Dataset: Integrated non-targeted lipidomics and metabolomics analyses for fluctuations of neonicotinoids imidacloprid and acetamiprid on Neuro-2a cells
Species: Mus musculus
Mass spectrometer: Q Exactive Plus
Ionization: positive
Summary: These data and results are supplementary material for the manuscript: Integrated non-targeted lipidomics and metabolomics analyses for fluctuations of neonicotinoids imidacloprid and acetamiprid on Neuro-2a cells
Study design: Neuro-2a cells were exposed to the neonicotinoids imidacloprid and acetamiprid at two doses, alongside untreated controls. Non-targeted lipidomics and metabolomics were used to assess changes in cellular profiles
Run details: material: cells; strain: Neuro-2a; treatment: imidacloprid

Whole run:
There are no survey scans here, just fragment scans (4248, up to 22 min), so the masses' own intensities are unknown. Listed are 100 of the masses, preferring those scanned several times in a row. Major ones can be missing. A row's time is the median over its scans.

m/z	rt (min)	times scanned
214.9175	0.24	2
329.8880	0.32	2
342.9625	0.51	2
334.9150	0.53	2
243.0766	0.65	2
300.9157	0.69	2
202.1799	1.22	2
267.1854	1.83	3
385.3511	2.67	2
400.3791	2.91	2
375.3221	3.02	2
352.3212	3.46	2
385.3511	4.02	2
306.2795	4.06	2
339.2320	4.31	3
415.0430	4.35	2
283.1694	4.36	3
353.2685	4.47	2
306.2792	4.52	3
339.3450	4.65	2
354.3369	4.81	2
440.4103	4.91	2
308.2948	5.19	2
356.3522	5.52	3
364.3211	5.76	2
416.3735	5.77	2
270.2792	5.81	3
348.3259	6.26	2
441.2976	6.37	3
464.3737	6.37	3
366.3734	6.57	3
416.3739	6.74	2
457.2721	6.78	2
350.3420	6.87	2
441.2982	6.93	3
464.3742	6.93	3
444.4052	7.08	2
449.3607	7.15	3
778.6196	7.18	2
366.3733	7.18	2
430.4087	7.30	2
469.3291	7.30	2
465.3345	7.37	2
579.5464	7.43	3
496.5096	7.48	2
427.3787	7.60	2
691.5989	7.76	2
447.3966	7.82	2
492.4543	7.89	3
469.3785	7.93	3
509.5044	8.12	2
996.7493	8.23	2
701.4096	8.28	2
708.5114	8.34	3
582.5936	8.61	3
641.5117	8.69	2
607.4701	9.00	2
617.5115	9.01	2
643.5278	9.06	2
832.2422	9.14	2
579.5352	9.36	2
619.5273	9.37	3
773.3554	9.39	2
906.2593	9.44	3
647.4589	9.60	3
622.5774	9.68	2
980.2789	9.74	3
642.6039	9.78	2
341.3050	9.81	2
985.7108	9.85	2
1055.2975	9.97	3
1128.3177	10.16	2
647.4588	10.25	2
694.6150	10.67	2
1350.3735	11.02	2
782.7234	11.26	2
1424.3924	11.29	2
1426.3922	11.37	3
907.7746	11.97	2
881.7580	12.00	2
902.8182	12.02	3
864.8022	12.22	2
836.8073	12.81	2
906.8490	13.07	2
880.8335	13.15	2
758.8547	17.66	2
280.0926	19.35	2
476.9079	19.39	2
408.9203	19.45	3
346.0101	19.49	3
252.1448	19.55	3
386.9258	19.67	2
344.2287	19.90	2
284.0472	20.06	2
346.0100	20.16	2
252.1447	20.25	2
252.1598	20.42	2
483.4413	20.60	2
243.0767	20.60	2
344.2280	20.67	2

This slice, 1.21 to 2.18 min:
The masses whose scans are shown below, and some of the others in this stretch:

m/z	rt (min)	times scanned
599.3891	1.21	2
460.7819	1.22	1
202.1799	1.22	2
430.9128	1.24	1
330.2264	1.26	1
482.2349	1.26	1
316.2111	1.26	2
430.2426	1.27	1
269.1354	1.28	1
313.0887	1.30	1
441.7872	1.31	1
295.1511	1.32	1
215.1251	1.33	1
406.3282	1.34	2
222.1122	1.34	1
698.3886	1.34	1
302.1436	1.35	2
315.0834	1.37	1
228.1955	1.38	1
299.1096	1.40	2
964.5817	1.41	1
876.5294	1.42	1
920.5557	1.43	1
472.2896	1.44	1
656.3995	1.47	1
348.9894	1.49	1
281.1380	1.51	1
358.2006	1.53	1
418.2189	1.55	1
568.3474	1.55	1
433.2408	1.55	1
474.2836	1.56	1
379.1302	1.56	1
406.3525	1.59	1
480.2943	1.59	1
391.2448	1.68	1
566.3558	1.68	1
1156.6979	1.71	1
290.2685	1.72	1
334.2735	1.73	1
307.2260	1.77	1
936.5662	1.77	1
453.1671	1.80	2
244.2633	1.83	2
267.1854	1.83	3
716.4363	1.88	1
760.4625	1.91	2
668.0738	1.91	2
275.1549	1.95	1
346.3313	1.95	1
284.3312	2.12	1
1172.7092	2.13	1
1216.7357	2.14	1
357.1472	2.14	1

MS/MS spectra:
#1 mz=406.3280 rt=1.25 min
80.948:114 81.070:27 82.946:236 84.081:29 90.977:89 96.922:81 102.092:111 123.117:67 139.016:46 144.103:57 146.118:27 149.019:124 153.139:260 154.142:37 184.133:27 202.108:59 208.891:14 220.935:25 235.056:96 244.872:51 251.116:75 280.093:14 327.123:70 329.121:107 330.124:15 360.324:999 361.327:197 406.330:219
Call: Ranked ion formulas (unconfirmed): C20H44N3O5+, score 0.33. Neutral losses: CH2O2 to 360.324. Low-mass fragments fit 153.139 C9H17N2+, 144.103 C7H14NO2+, 102.092 C5H12NO+.

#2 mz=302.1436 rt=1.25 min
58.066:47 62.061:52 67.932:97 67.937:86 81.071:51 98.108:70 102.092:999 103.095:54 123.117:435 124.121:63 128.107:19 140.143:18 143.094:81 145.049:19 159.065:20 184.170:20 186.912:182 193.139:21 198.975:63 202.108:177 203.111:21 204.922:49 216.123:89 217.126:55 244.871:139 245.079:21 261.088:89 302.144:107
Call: Ranked ion formulas (unconfirmed): C10H24NO9+, score 0.13. Low-mass fragments fit 102.092 C5H12NO+, 81.071 C6H9+, 62.061 C2H8NO+.

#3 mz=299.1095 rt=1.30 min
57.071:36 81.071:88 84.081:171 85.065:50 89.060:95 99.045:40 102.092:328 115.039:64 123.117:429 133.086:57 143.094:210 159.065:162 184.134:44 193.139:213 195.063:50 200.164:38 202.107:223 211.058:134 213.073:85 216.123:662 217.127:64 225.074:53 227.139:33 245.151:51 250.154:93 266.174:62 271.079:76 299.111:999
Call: Neutral losses: C2H4 to 271.079. Low-mass fragments fit 133.086 C6H13O3+, 115.039 C5H7O3+, 99.045 C5H7O2+, 89.060 C4H9O2+, 85.065 C5H9O+, 84.081 C5H10N+, 81.071 C6H9+, 57.071 C4H9+.

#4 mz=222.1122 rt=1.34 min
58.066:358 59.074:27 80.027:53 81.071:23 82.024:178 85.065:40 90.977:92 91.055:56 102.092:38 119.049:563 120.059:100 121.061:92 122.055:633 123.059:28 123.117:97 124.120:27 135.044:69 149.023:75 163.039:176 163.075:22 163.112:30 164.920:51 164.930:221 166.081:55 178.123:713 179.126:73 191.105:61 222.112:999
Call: Likely formula C12H15NO3 ([M+H]+, ion C12H16NO3+).
Fragment ions:
- 58.066 = C3H8N+
- 85.065 = C5H9O+
- 91.055 = C7H7+
- 102.092 = C5H12NO+
- 119.049 = C8H7O+
- 135.044 = C8H7O2+ (C4H9NO lost)
- 149.023 = C8H5O3+ (C4H11N lost)
- 163.039 = C9H7O3+ (C3H9N lost)
- 163.112 = C11H15O+ (CHNO2 lost)
- 178.123 = C11H16NO+ (CO2 lost)
- 222.112 = precursor
Possible structures for C12H15NO3 [M+H]+ (probability):
- benzyl 3-hydroxypyrrolidine-1-carboxylate, O=C(OCc1ccccc1)N1CCC(O)C1: 0.10
- not listed: 0.90

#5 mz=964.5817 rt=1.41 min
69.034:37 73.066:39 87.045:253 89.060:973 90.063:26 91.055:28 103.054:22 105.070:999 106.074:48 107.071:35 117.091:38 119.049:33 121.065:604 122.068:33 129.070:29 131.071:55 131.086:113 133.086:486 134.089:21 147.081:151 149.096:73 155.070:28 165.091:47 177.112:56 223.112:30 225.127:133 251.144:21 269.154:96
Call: Tentative composition C48H86NO18+.
Fragment ions:
- 87.045 = C4H7O2+
- 89.060 = C4H9O2+
- 105.070 = C8H9+
- 121.065 = C8H9O+
- 131.071 = C6H11O3+
- 131.086 = C10H11+
- 133.086 = C6H13O3+
- 147.081 = C10H11O+
- 149.096 = C10H13O+
- 165.091 = C10H13O2+
- 177.112 = C8H17O4+
- 225.127 = C16H17O+
- 269.154 = C18H21O2+

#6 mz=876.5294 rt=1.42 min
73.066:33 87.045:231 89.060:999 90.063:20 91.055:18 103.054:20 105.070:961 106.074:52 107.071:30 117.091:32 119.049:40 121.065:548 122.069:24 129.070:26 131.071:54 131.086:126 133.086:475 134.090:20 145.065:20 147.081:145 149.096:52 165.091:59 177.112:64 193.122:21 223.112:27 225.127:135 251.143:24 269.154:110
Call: Likely formula C44H74O16 ([M+NH4]+, ion C44H78NO16+).
Fragment ions:
- 87.045 = C4H7O2+
- 89.060 = C4H9O2+
- 105.070 = C8H9+
- 121.065 = C8H9O+
- 131.071 = C6H11O3+
- 131.086 = C10H11+
- 133.086 = C6H13O3+
- 147.081 = C10H11O+
- 149.096 = C10H13O+
- 165.091 = C10H13O2+
- 177.112 = C8H17O4+
- 225.127 = C16H17O+
- 269.154 = C18H21O2+

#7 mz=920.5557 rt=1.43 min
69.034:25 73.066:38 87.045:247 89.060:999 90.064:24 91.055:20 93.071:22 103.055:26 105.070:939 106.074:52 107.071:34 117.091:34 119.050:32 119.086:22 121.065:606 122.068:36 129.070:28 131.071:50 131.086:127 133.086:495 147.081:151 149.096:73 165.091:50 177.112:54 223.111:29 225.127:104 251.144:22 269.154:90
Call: Likely formula C46H78O17 ([M+NH4]+, ion C46H82NO17+).
Fragment ions:
- 87.045 = C4H7O2+
- 89.060 = C4H9O2+
- 105.070 = C8H9+
- 121.065 = C8H9O+
- 131.071 = C6H11O3+
- 131.086 = C10H11+
- 133.086 = C6H13O3+
- 147.081 = C10H11O+
- 149.096 = C10H13O+
- 165.091 = C10H13O2+
- 177.112 = C8H17O4+
- 225.127 = C16H17O+
- 269.154 = C18H21O2+

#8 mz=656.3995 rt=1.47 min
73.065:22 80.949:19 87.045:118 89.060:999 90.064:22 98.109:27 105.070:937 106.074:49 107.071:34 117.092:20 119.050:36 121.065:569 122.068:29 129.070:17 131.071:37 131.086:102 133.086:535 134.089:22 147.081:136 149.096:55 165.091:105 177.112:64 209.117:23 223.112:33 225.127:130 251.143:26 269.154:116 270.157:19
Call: Likely formula C34H54O11 ([M+NH4]+, ion C34H58NO11+).
Fragment ions:
- 87.045 = C4H7O2+
- 89.060 = C4H9O2+
- 105.070 = C8H9+
- 121.065 = C8H9O+
- 131.086 = C10H11+
- 133.086 = C6H13O3+
- 147.081 = C10H11O+
- 149.096 = C10H13O+
- 165.091 = C10H13O2+
- 177.112 = C8H17O4+
- 225.127 = C16H17O+
- 269.154 = C18H21O2+
Possible structures for C34H54O11 [M+NH4]+ (probability):
- CC(c1ccccc1)c1ccc(OCCOCCOCCOCCOCCOCCOCCOCCOCCOCCO)cc1 (in silico): 0.08
- CC(c1ccccc1)c1ccccc1OCCOCCOCCOCCOCCOCCOCCOCCOCCOCCO (in silico): 0.03
- not listed: 0.89

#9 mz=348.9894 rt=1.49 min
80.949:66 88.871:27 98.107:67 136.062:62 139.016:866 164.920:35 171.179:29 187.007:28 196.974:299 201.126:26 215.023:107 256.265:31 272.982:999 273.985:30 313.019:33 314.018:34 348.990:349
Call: Tris(1-chloro-2-propyl)phosphate, C9H18Cl3O4P, [M+Na]+, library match (level 2). SMILES ClCC(C)OP(=O)(OC(C)CCl)OC(C)CCl Stereochemistry is not determined.

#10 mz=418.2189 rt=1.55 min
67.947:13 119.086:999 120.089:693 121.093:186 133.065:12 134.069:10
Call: Ranked ion formulas (unconfirmed): C18H32N3O8+, score 0.20. Low-mass fragments fit 119.086 C9H11+.

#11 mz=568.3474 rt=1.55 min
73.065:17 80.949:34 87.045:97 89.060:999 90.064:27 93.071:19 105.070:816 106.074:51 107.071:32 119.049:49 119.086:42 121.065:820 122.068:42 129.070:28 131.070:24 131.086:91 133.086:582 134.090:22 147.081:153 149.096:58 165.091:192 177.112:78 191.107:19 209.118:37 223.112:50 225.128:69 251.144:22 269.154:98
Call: Likely formula C30H46O9 ([M+NH4]+, ion C30H50NO9+).
Fragment ions:
- 87.045 = C4H7O2+
- 89.060 = C4H9O2+
- 105.070 = C8H9+
- 119.049 = C8H7O+
- 119.086 = C9H11+
- 121.065 = C8H9O+
- 131.086 = C10H11+
- 133.086 = C6H13O3+
- 147.081 = C10H11O+
- 149.096 = C10H13O+
- 165.091 = C10H13O2+
- 177.112 = C8H17O4+
- 223.112 = C16H15O+
- 225.128 = C16H17O+
- 269.154 = C18H21O2+
Possible structures for C30H46O9 [M+NH4]+ (probability):
- CC(c1ccccc1)c1ccc(OCCOCCOCCOCCOCCOCCOCCOCCO)cc1 (in silico): 0.10
- not listed: 0.90

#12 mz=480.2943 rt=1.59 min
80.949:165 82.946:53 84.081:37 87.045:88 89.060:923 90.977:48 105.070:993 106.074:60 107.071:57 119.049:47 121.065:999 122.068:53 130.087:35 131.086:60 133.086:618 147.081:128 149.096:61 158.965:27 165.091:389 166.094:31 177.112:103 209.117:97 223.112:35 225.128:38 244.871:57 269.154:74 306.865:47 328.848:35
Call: Likely formula C26H38O7 ([M+NH4]+, ion C26H42NO7+).
Fragment ions:
- 87.045 = C4H7O2+
- 105.070 = C8H9+
- 107.071 = C4H11O3+
- 119.049 = C8H7O+
- 121.065 = C8H9O+
- 131.086 = C10H11+
- 147.081 = C10H11O+
- 149.096 = C10H13O+
- 165.091 = C10H13O2+
- 209.117 = C12H17O3+

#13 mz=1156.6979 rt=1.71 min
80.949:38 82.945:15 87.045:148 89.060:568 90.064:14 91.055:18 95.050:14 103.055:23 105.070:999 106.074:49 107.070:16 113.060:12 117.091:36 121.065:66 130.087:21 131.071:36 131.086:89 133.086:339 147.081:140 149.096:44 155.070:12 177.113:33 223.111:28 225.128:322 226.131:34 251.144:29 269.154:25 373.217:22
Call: Low-mass fragments fit 131.086 C10H11+, 105.070 C8H9+, 89.060 C4H9O2+, 87.045 C4H7O2+.

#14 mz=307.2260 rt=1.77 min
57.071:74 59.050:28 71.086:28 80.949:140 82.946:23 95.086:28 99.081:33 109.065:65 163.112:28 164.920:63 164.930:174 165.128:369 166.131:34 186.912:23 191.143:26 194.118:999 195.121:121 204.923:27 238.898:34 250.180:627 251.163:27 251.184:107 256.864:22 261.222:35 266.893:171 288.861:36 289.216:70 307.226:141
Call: Tentative composition C19H31O3+. This spectrum alone may not be enough to confirm it. Much of the strong signal is not assigned to this ion.

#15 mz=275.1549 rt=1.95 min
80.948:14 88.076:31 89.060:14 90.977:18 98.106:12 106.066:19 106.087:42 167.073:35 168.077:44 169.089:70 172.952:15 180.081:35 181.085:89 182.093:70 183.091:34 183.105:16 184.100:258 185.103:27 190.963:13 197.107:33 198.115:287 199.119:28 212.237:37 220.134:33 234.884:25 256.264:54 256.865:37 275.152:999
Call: Likely formula C19H18N2 ([M+H]+, ion C19H19N2+).
Fragment ions:
- 106.066 = C7H8N+
- 167.073 = C12H9N+•
- 169.089 = C12H11N+•
- 180.081 = C13H10N+ (C6H9N lost)
- 184.100 = C12H12N2+•
- 197.107 = C13H13N2+ (C6H6 lost)
- 198.115 = C13H14N2+•
- 275.152 = precursor
Possible structures for C19H18N2 [M+H]+ (probability):
- PTPD, Cc1ccccc1Nc1ccc(Nc2ccccc2)cc1: 0.21
- 4-N-(3-methylphenyl)-1-N-phenylbenzene-1,4-diamine, Cc1cccc(Nc2ccc(Nc3ccccc3)cc2)c1: 0.12
- 4-N-(4-methylphenyl)-1-N-phenylbenzene-1,4-diamine, Cc1ccc(Nc2ccc(Nc3ccccc3)cc2)cc1: 0.10
- not listed: 0.57

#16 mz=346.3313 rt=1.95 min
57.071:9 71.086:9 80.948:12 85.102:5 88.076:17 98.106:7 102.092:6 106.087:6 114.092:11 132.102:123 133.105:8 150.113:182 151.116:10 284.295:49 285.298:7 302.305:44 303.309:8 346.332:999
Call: Likely formula C20H44NO3 ([M]+, ion C20H44NO3+). Likely class: Organonitrogen compounds.
Fragment ions:
- 57.071 = C4H9+
- 71.086 = C5H11+
- 88.076 = C4H10NO+
- 114.092 = C6H12NO+
- 132.102 = C6H14NO2+
- 150.113 = C6H16NO3+
- 284.295 = C18H38NO+ (C2H6O2 lost)
- 302.305 = C18H40NO2+ (C2H4O lost)
- 346.332 = precursor
Possible structures for C20H44NO3 [M]+ (probability):
- tris(2-hydroxyethyl)-tetradecylazanium, CCCCCCCCCCCCCC[N+](CCO)(CCO)CCO: 0.50
- not listed: 0.50

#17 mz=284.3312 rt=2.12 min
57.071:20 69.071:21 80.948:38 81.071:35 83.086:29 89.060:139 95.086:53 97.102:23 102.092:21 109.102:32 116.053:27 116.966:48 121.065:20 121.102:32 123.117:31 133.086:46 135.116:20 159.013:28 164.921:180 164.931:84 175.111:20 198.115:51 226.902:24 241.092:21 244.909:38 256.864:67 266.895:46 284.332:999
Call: Tentative composition C19H42N+. This spectrum alone may not be enough to confirm it.

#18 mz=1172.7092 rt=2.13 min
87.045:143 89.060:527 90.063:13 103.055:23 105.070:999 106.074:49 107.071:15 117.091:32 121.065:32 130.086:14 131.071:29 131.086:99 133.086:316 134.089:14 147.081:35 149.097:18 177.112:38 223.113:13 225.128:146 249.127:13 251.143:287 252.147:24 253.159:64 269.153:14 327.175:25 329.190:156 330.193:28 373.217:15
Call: Low-mass fragments fit 131.086 C10H11+, 105.070 C8H9+, 89.060 C4H9O2+, 87.045 C4H7O2+.

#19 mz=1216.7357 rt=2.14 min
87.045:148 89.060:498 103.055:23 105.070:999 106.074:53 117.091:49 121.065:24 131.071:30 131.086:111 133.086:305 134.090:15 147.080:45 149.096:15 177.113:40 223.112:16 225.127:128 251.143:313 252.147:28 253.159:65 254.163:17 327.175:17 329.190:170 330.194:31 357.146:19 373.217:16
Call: Low-mass fragments fit 131.086 C10H11+, 105.070 C8H9+, 89.060 C4H9O2+, 87.045 C4H7O2+.

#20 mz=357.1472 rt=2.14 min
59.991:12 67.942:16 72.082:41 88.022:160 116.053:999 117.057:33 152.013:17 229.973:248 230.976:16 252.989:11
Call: Ranked ion formulas (unconfirmed): C16H25N2O5S+, score 0.14.

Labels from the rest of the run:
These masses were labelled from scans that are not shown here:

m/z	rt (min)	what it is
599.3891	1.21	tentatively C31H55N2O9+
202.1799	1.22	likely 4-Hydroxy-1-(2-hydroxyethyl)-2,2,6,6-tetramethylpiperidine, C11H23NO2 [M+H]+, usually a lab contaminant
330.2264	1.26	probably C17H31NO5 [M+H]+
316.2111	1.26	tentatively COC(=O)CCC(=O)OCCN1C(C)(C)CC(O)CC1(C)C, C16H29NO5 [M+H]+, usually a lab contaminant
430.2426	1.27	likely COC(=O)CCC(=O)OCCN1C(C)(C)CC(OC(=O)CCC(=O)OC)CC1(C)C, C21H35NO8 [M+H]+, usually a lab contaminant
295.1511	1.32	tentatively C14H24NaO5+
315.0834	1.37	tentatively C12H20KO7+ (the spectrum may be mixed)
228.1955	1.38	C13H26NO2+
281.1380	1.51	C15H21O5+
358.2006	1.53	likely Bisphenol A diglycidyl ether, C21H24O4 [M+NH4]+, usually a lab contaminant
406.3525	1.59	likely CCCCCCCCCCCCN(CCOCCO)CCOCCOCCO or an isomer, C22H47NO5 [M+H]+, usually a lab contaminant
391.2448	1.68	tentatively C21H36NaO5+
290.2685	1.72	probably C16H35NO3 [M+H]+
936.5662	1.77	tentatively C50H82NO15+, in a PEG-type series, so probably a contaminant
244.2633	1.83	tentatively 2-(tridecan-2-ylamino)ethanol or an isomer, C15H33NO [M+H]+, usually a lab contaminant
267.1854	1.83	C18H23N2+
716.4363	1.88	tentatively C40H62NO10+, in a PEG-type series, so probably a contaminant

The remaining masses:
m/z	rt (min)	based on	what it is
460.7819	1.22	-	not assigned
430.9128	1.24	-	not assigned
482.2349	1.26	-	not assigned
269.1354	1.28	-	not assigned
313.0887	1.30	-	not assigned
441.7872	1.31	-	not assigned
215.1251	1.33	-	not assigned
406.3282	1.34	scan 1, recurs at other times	not assigned (perhaps background, or a peak's tail)
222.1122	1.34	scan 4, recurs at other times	probably C12H15NO3 [M+H]+ (perhaps background, or a peak's tail)
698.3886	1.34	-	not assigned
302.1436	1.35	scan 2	not assigned
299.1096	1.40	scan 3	not assigned
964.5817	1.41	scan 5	tentatively C48H86NO18+, in a PEG-type series, so probably a contaminant
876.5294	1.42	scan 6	probably C44H74O16 [M+NH4]+, in a PEG-type series, so probably a contaminant
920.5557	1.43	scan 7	probably C46H78O17 [M+NH4]+, in a PEG-type series, so probably a contaminant
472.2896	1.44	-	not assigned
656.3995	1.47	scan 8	probably C34H54O11 [M+NH4]+, in a PEG-type series, so probably a contaminant
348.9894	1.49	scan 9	putatively Tris(1-chloro-2-propyl)phosphate, C9H18Cl3O4P [M+Na]+, usually a lab contaminant
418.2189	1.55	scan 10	not assigned
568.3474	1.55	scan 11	probably C30H46O9 [M+NH4]+, in a PEG-type series, so probably a contaminant
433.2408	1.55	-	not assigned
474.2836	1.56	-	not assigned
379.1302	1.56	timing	probably [M+K]+ of the molecule that gives 358.2006 (likely Bisphenol A diglycidyl ether), usually a lab contaminant
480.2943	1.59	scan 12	probably C26H38O7 [M+NH4]+, in a PEG-type series, so probably a contaminant
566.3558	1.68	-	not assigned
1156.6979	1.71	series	likely an ethoxylated polymer, one of a series 44.026 Da apart in neutral mass
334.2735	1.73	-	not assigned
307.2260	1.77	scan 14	tentatively C19H31O3+ (the spectrum may be mixed)
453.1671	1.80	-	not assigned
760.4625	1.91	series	likely an ethoxylated polymer, one of a series 44.026 Da apart in neutral mass
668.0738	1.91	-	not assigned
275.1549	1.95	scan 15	probably C19H18N2 [M+H]+
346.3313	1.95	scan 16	probably C20H44NO3 [M]+
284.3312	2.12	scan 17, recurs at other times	tentatively C19H42N+ (perhaps background, or a peak's tail)
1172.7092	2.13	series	likely an ethoxylated polymer, one of a series 44.026 Da apart in neutral mass
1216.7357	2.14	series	likely an ethoxylated polymer, one of a series 44.026 Da apart in neutral mass
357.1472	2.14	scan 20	not assigned

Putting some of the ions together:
- At 1.53 min, 2 masses probably come from one molecule, likely Bisphenol A diglycidyl ether (C21H24O4), usually a lab contaminant: 358.2006 [M+NH4]+ and 379.1302 [M+K]+.